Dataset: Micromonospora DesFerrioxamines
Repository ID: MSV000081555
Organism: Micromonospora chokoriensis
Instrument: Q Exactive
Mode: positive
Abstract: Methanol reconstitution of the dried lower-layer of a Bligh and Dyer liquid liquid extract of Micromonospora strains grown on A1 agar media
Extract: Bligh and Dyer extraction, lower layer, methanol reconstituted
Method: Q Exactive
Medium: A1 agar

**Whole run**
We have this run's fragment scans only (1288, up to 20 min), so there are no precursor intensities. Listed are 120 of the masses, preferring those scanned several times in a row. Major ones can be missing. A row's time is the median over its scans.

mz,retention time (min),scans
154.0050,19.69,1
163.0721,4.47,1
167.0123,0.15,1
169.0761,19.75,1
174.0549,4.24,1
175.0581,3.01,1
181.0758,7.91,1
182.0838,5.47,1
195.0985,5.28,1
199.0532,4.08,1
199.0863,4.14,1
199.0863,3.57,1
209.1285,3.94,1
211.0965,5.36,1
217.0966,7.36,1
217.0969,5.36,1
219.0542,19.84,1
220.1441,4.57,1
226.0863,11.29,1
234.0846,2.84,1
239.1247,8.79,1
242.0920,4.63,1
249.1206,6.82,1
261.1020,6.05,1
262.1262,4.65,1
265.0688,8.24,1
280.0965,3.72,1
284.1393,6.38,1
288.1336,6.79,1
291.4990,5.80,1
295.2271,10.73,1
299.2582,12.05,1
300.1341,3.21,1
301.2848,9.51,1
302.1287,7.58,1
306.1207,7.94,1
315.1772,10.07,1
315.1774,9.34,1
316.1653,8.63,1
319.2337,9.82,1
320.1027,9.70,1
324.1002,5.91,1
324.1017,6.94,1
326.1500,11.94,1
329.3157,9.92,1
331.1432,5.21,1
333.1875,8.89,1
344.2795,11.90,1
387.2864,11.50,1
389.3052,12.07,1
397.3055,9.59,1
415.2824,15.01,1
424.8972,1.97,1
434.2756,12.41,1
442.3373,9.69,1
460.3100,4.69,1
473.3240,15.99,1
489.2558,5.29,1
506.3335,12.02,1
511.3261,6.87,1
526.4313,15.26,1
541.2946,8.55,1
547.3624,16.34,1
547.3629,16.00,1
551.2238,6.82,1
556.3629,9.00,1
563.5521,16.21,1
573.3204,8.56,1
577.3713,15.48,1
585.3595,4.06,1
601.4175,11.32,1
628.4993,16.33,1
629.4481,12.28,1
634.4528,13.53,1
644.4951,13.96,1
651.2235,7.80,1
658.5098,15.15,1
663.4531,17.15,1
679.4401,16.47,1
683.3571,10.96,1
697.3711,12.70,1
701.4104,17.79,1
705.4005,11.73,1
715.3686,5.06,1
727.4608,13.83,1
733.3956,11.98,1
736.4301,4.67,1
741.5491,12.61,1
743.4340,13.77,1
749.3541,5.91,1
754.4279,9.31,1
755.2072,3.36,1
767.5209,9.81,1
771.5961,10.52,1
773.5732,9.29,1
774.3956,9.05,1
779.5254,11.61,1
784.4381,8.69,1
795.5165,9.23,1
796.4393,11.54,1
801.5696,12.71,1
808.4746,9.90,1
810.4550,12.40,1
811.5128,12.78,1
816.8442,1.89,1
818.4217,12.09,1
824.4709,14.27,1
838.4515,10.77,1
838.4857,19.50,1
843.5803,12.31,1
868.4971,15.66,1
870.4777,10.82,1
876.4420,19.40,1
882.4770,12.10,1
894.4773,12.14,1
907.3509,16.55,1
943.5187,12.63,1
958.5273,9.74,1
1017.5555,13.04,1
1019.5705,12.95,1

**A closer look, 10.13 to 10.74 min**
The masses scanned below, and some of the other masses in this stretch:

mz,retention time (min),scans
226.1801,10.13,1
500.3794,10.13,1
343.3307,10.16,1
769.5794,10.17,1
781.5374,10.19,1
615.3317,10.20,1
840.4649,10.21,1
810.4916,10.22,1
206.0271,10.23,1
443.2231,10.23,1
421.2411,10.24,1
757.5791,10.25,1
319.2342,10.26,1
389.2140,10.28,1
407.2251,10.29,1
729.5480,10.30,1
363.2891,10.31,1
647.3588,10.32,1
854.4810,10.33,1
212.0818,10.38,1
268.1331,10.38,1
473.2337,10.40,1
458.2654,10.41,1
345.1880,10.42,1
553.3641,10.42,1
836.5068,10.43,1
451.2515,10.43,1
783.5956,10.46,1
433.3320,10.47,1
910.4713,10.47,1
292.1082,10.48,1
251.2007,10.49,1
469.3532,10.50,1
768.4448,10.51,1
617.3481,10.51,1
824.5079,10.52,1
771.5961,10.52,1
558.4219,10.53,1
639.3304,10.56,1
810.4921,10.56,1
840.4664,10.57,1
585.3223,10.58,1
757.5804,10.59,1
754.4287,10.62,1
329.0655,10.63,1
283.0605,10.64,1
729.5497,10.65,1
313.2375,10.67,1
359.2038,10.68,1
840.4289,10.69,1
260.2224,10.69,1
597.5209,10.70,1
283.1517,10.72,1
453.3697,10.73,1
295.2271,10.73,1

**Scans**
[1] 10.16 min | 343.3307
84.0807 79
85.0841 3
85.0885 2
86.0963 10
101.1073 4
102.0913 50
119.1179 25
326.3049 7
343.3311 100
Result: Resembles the [M+H]+ spectrum of a known compound (CCCCCCCCCCCCCCC(=O)NC(CCCCN)C(=O)O, m/z 371.3268); the precursor differs by -CO. Ion C20H43N2O2+, neutral C20H42N2O2.
Annotated peaks:
84.0807 = C5H10N+
101.1073 = C5H13N2+
102.0913 = C5H12NO+
119.1179 = C5H15N2O+
343.3311 = C20H43N2O2+ precursor

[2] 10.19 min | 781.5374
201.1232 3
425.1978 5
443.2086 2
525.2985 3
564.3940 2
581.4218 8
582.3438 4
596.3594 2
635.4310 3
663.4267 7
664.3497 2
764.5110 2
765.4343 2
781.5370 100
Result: Losses from the precursor: NH3 to 764.5110. Formula: undetermined. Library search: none.

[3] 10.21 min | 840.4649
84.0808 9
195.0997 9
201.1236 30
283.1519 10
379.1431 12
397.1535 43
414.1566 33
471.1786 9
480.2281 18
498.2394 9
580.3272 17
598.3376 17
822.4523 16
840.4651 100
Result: Losses from the precursor: H2O to 822.4523. Low-mass fragments fit 84.0808 C5H10N+. Formula: undetermined. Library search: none.

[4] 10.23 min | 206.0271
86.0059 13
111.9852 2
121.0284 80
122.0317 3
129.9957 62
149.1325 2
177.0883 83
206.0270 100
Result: Likely formula C10H7NO2S ([M+H]+, ion C10H8NO2S+). Likely class: Organooxygen compounds.
Ranked candidates for C10H7NO2S [M+H]+:
(4-hydroxyphenyl)-(1,3-thiazol-2-yl)methanone, O=C(c1ccc(O)cc1)c1nccs1 0.44
(2-hydroxyphenyl)-(1,3-thiazol-2-yl)methanone, O=C(c1nccs1)c1ccccc1O 0.32
none of these 0.24
Annotated peaks:
86.0059 = C3H4NS+
121.0284 = C7H5O2+ (loss of C3H3NS)
129.9957 = C4H4NO2S+ (loss of C6H4)
206.0270 = C10H8NO2S+ precursor

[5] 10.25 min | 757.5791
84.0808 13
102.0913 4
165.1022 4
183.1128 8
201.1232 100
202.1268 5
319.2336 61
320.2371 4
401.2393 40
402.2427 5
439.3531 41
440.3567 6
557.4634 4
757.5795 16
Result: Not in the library, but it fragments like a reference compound (CCCCCCCCCCCCCC(=O)N(O)CCCCCNC(=O)CCC(=O)N(O)CCCCCNC(=O)CCC(=O)N(O)CCCCCN) offset by +28.0313 = +C2H4. So [M+H]+ of C39H76N6O8. Suggests C2H4 more (chain two carbons longer, or two methyls). The link is tentative.
Annotated peaks:
165.1022 = C9H13N2O+
183.1128 = C9H15N2O2+
201.1232 = C9H17N2O3+
401.2393 = C18H33N4O6+
439.3531 = C25H47N2O4+
757.5795 = C39H77N6O8+ precursor

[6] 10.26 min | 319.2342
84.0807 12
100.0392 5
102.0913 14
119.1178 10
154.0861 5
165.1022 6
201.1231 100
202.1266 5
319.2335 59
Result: Ion formula C14H31N4O4+; adduct and structure open. Possibly formed in the source.
Annotated peaks:
84.0807 = C5H10N+
100.0392 = C4H6NO2+
102.0913 = C5H12NO+
119.1178 = C5H15N2O+
154.0861 = C8H12NO2+
165.1022 = C9H13N2O+
201.1231 = C9H17N2O3+
319.2335 = C14H31N4O4+ precursor

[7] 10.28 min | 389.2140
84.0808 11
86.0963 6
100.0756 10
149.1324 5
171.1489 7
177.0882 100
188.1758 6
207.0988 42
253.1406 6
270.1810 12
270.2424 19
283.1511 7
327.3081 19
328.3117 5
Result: Likely formula C15H28N6O6 ([M+H]+, ion C15H29N6O6+). This scan alone may not settle the call.
Annotated peaks:
84.0808 = C5H10N+
86.0963 = C5H12N+
100.0756 = C5H10NO+
149.1324 = C11H17+
171.1489 = C9H19N2O+
177.0882 = C7H9N6+
188.1758 = C9H22N3O+
207.0988 = C8H11N6O+
270.1810 = C13H24N3O3+
283.1511 = C11H19N6O3+

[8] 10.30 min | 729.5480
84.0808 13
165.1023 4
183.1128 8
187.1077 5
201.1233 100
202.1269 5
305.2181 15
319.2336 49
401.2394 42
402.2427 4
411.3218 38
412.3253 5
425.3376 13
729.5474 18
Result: C37H72N6O8, [M+H]+: O=C(CCC(=O)NCCCCCN(O)C(=O)CCC(=O)NCCCCCN(O)C(=O)CCCCCCCCCCCCC)N(O)CCCCCN or an isomer (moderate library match). The spectrum does not place double bonds or branches.
Annotated peaks:
165.1023 = C9H13N2O+
183.1128 = C9H15N2O2+
201.1233 = C9H17N2O3+
401.2394 = C18H33N4O6+
411.3218 = C23H43N2O4+
729.5474 = C37H73N6O8+ precursor

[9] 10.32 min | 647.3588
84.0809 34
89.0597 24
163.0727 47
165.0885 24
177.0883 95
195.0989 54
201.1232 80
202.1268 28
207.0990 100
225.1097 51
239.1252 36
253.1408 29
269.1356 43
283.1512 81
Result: Low-mass fragments fit 89.0597 C4H9O2+, 84.0809 C5H10N+. Formula: undetermined. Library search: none.

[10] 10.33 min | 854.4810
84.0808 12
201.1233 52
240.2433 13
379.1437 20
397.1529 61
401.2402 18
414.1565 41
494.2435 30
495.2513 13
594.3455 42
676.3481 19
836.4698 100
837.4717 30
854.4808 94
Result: Losses from the precursor: H2O to 836.4698. Low-mass fragments fit 84.0808 C5H10N+. Formula: undetermined. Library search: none.

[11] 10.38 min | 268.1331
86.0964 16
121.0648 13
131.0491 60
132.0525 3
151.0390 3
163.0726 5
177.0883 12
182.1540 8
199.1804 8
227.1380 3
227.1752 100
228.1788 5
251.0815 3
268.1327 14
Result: Ion formula C17H18NO2+; adduct and structure open. Much of the strong signal is not assigned to this ion.

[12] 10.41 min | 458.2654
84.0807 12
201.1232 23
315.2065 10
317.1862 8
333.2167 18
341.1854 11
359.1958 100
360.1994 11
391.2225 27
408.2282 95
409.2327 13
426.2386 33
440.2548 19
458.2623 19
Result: Tentative composition C25H36N3O5+.
Annotated peaks:
84.0807 = C5H10N+
201.1232 = C9H17N2O3+
315.2065 = C19H27N2O2+
317.1862 = C18H25N2O3+
333.2167 = C19H29N2O3+
341.1854 = C20H25N2O3+
359.1958 = C20H27N2O4+ (loss of C5H9NO)
391.2225 = C21H31N2O5+ (loss of C4H5N)
408.2282 = C24H30N3O3+
426.2386 = C24H32N3O4+ (loss of CH4O)
440.2548 = C25H34N3O4+ (loss of H2O)
458.2623 = C25H36N3O5+ precursor

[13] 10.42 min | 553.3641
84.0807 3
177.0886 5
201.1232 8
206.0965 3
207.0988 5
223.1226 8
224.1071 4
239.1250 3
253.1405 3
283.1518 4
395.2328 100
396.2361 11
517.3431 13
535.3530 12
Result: Tentative composition C33H49N2O5+.
Annotated peaks:
201.1232 = C9H17N2O3+
223.1226 = C15H15N2+
224.1071 = C15H14NO+
395.2328 = C24H31N2O3+
517.3431 = C33H45N2O3+ (loss of 2 H2O)
535.3530 = C33H47N2O4+ (loss of H2O)

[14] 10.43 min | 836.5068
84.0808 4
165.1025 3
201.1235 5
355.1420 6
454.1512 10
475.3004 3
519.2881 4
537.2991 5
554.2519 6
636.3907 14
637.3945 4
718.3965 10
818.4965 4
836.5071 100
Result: Losses from the precursor: H2O to 818.4965. Low-mass fragments fit 165.1025 C9H13N2O+, 84.0808 C5H10N+. Formula: undetermined. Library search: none.

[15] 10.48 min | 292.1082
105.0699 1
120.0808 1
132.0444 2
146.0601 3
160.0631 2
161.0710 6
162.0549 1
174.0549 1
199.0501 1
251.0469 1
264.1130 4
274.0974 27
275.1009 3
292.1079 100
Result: Likely formula C17H13N3O2 ([M+H]+, ion C17H14N3O2+). Likely class: Diazanaphthalenes.
Ranked candidates for C17H13N3O2 [M+H]+:
O=C1Nc2ccccc2C1Cc1nc2ccccc2c(=O)[nH]1 (in silico) 0.16
O=c1c2ccccc2nc2n1C1Nc3ccccc3C1(O)C2 0.05
none of these 0.79
Annotated peaks:
132.0444 = C8H6NO+
146.0601 = C9H8NO+
161.0710 = C9H9N2O+
199.0501 = C11H7N2O2+ (loss of C6H7N)
264.1130 = C16H14N3O+ (loss of CO)
274.0974 = C17H12N3O+ (loss of H2O)
292.1079 = C17H14N3O2+ precursor

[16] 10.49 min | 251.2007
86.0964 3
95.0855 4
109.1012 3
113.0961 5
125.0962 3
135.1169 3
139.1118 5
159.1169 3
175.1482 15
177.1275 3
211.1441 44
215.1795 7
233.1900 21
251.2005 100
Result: Likely formula C16H26O2 ([M+H]+, ion C16H27O2+).
Annotated peaks:
95.0855 = C7H11+
109.1012 = C8H13+
113.0961 = C7H13O+
125.0962 = C8H13O+
135.1169 = C10H15+
139.1118 = C9H15O+
175.1482 = C13H19+ (loss of C3H8O2)
177.1275 = C12H17O+ (loss of C4H10O)
215.1795 = C16H23+ (loss of 2 H2O)
233.1900 = C16H25O+ (loss of H2O)
251.2005 = C16H27O2+ precursor

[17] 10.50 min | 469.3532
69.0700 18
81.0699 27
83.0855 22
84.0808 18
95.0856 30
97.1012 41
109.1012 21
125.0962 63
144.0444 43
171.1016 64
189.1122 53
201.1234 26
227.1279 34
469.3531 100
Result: Low-mass fragments fit 171.1016 C9H15O3+, 125.0962 C8H13O+, 109.1012 C8H13+, 97.1012 C7H13+, 95.0856 C7H11+, 84.0808 C5H10N+, 83.0855 C6H11+, 81.0699 C6H9+, 69.0700 C5H9+. Formula: undetermined. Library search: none.

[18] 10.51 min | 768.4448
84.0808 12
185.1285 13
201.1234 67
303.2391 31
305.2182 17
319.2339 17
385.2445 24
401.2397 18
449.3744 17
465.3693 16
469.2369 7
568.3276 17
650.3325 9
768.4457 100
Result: Low-mass fragments fit 84.0808 C5H10N+. Formula: undetermined. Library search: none.

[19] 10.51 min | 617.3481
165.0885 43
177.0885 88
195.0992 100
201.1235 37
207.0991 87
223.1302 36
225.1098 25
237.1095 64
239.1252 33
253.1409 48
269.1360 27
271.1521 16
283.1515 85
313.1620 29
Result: Formula: undetermined. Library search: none.

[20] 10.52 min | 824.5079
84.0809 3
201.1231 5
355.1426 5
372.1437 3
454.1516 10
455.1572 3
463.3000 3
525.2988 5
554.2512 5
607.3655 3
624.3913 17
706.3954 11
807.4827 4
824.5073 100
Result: Losses from the precursor: NH3 to 807.4827. Low-mass fragments fit 84.0809 C5H10N+. Formula: undetermined. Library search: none.

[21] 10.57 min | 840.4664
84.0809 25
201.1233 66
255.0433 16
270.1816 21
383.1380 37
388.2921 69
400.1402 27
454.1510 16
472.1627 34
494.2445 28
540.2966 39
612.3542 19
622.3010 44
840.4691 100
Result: Low-mass fragments fit 84.0809 C5H10N+. Formula: undetermined. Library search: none.

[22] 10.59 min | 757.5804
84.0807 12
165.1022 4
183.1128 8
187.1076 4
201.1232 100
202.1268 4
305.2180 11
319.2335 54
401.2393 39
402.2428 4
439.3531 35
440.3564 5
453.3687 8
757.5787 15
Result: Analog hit: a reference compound | CCCCCCCCCCCCCC(=O)N(O)CCCCCNC(=O)CCC(=O)N(O)CCCCCNC(=O)CCC(=O)N(O)CCCCCN | [M+H]+ | delta +28.0313 | +C2H4. Ion C39H77N6O8+, neutral C39H76N6O8. Most simply C2H4 more (chain two carbons longer, or two methyls), position undetermined. Treat the relationship as a lead only.
Annotated peaks:
165.1022 = C9H13N2O+
183.1128 = C9H15N2O2+
201.1232 = C9H17N2O3+
401.2393 = C18H33N4O6+
439.3531 = C25H47N2O4+
757.5787 = C39H77N6O8+ precursor

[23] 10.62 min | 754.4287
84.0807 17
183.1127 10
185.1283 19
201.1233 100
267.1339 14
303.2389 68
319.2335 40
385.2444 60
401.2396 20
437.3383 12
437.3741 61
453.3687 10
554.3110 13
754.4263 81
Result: Low-mass fragments fit 84.0807 C5H10N+. Formula: undetermined. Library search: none.

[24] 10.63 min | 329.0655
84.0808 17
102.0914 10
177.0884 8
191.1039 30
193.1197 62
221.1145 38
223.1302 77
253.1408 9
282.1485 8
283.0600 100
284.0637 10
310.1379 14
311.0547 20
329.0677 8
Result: Losses from the precursor: H2O to 311.0547, CH2O2 to 283.0600. Low-mass fragments fit 102.0914 C5H12NO+, 84.0808 C5H10N+. Formula: undetermined. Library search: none.

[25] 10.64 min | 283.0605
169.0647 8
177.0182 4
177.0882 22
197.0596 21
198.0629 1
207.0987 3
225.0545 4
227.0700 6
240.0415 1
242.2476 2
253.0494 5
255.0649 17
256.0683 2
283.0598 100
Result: Ion formula C16H11O5+; adduct and structure open.
Annotated peaks:
169.0647 = C12H9O+
177.0182 = C9H5O4+
197.0596 = C13H9O2+ (loss of C3H2O3)
225.0545 = C14H9O3+ (loss of C2H2O2)
227.0700 = C14H11O3+ (loss of C2O2)
253.0494 = C15H9O4+ (loss of CH2O)
255.0649 = C15H11O4+ (loss of CO)
283.0598 = C16H11O5+ precursor

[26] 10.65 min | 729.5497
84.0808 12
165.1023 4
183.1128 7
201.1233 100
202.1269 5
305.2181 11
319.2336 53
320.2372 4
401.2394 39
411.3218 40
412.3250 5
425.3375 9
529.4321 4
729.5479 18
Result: Level 3: C37H72N6O8 | [M+H]+ | CCCCCCCCCCCCCC(=O)N(O)CCCCCNC(=O)CCC(=O)N(O)CCCCCNC(=O)CCC(=O)N(O)CCCCCN or isomer Chain isomers are possible.
Annotated peaks:
165.1023 = C9H13N2O+
183.1128 = C9H15N2O2+
201.1233 = C9H17N2O3+
401.2394 = C18H33N4O6+
411.3218 = C23H43N2O4+
729.5479 = C37H73N6O8+ precursor

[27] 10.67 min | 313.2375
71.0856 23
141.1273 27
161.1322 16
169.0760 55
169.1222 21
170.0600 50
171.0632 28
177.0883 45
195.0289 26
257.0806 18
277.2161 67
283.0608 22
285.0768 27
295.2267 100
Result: Tentative composition C18H33O4+.
Annotated peaks:
71.0856 = C5H11+
141.1273 = C9H17O+
161.1322 = C12H17+
169.1222 = C10H17O2+
277.2161 = C18H29O2+ (loss of 2 H2O)
295.2267 = C18H31O3+ (loss of H2O)

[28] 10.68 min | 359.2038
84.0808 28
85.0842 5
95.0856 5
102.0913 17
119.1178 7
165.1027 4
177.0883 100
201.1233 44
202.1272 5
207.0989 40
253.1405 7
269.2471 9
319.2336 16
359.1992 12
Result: Tentative composition C14H27N6O5+.
Annotated peaks:
84.0808 = C5H10N+
95.0856 = C7H11+
102.0913 = C5H12NO+
119.1178 = C5H15N2O+
165.1027 = C9H13N2O+
177.0883 = C7H9N6+
201.1233 = C9H17N2O3+
253.1405 = C10H17N6O2+

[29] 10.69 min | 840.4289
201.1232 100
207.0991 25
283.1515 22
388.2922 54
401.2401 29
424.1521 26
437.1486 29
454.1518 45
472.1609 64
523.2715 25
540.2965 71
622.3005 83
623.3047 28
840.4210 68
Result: Formula: undetermined. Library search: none.

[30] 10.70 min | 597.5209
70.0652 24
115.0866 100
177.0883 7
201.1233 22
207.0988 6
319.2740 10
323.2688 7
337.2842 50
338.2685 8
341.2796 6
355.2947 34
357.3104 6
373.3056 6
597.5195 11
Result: Tentatively 5-amino-2-(7-octadecanoyloxydodecanoylamino)pentanoic acid, CCCCCCCCCCCCCCCCCC(=O)OC(CCCCC)CCCCCC(=O)NC(CCCN)C(=O)O or a related isomer (C35H68N2O5, [M+H]+). Likely class: Carboxylic acids and derivatives.
Annotated peaks:
70.0652 = C4H8N+
115.0866 = C5H11N2O+
201.1233 = C9H17N2O3+
319.2740 = C20H35N2O+
323.2688 = C19H35N2O2+
337.2842 = C20H37N2O2+
338.2685 = C20H36NO3+
341.2796 = C19H37N2O3+
355.2947 = C20H39N2O3+
357.3104 = C20H41N2O3+
373.3056 = C20H41N2O4+
597.5195 = C35H69N2O5+ precursor

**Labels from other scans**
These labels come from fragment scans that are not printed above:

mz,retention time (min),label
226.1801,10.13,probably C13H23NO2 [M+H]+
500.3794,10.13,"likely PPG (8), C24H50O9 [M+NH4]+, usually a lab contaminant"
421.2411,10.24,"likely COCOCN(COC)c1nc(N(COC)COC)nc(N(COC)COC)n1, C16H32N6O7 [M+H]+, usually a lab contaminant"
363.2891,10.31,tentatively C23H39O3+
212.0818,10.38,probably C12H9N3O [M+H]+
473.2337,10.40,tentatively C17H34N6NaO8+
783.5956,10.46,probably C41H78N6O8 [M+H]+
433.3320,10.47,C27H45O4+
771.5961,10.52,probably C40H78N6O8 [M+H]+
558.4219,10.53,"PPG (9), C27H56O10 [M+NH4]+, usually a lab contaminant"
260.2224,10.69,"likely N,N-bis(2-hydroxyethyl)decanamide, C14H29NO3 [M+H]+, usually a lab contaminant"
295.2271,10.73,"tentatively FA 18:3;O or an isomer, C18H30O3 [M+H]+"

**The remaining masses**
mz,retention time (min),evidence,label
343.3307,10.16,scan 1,probably C20H42N2O2 [M+H]+
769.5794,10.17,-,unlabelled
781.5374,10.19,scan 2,unlabelled
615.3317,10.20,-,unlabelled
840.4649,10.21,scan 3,unlabelled
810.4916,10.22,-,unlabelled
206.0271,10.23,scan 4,probably C10H7NO2S [M+H]+
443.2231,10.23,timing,"probably [M+Na]+ of the molecule that gives 421.2411 (likely COCOCN(COC)c1nc(N(COC)COC)nc(N(COC)COC)n1), usually a lab contaminant"
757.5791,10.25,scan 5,probably C39H76N6O8 [M+H]+
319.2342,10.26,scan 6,C14H31N4O4+
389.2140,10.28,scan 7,probably C15H28N6O6 [M+H]+
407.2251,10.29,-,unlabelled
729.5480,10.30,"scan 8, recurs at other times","tentatively CCCCCCCCCCCCCC(=O)N(O)CCCCCNC(=O)CCC(=O)N(O)CCCCCNC(=O)CCC(=O)N(O)CCCCCN or an isomer, C37H72N6O8 [M+H]+ (perhaps background, or a peak's tail)"
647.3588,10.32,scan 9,unlabelled
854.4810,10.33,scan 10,unlabelled
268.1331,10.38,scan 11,probably C17H18NO2+ (the spectrum may be mixed)
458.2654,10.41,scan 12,tentatively C25H36N3O5+
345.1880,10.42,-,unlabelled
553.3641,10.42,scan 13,tentatively C33H49N2O5+
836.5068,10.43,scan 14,unlabelled
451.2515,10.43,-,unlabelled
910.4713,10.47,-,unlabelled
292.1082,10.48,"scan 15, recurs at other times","probably C17H13N3O2 [M+H]+ (perhaps background, or a peak's tail)"
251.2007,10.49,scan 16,probably C16H26O2 [M+H]+
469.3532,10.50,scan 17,unlabelled
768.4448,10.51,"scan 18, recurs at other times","unlabelled (perhaps background, or a peak's tail)"
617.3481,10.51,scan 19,unlabelled
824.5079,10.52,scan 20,unlabelled
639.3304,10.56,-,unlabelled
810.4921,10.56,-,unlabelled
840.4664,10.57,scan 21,unlabelled
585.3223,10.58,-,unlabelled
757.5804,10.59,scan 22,probably C39H76N6O8 [M+H]+
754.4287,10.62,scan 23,unlabelled
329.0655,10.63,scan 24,unlabelled
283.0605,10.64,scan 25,C16H11O5+
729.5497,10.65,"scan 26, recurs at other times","tentatively CCCCCCCCCCCCCC(=O)N(O)CCCCCNC(=O)CCC(=O)N(O)CCCCCNC(=O)CCC(=O)N(O)CCCCCN or an isomer, C37H72N6O8 [M+H]+ (perhaps background, or a peak's tail)"
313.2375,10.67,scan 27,tentatively C18H33O4+
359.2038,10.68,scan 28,tentatively C14H27N6O5+
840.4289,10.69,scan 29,unlabelled
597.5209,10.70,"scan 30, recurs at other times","tentatively 5-amino-2-(7-octadecanoyloxydodecanoylamino)pentanoic acid or an isomer, C35H68N2O5 [M+H]+ (perhaps background, or a peak's tail)"
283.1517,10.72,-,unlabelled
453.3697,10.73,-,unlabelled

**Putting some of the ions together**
- At 10.24 min, 2 masses probably come from one molecule, likely COCOCN(COC)c1nc(N(COC)COC)nc(N(COC)COC)n1 (C16H32N6O7), usually a lab contaminant: 421.2411 [M+H]+ and 443.2231 [M+Na]+.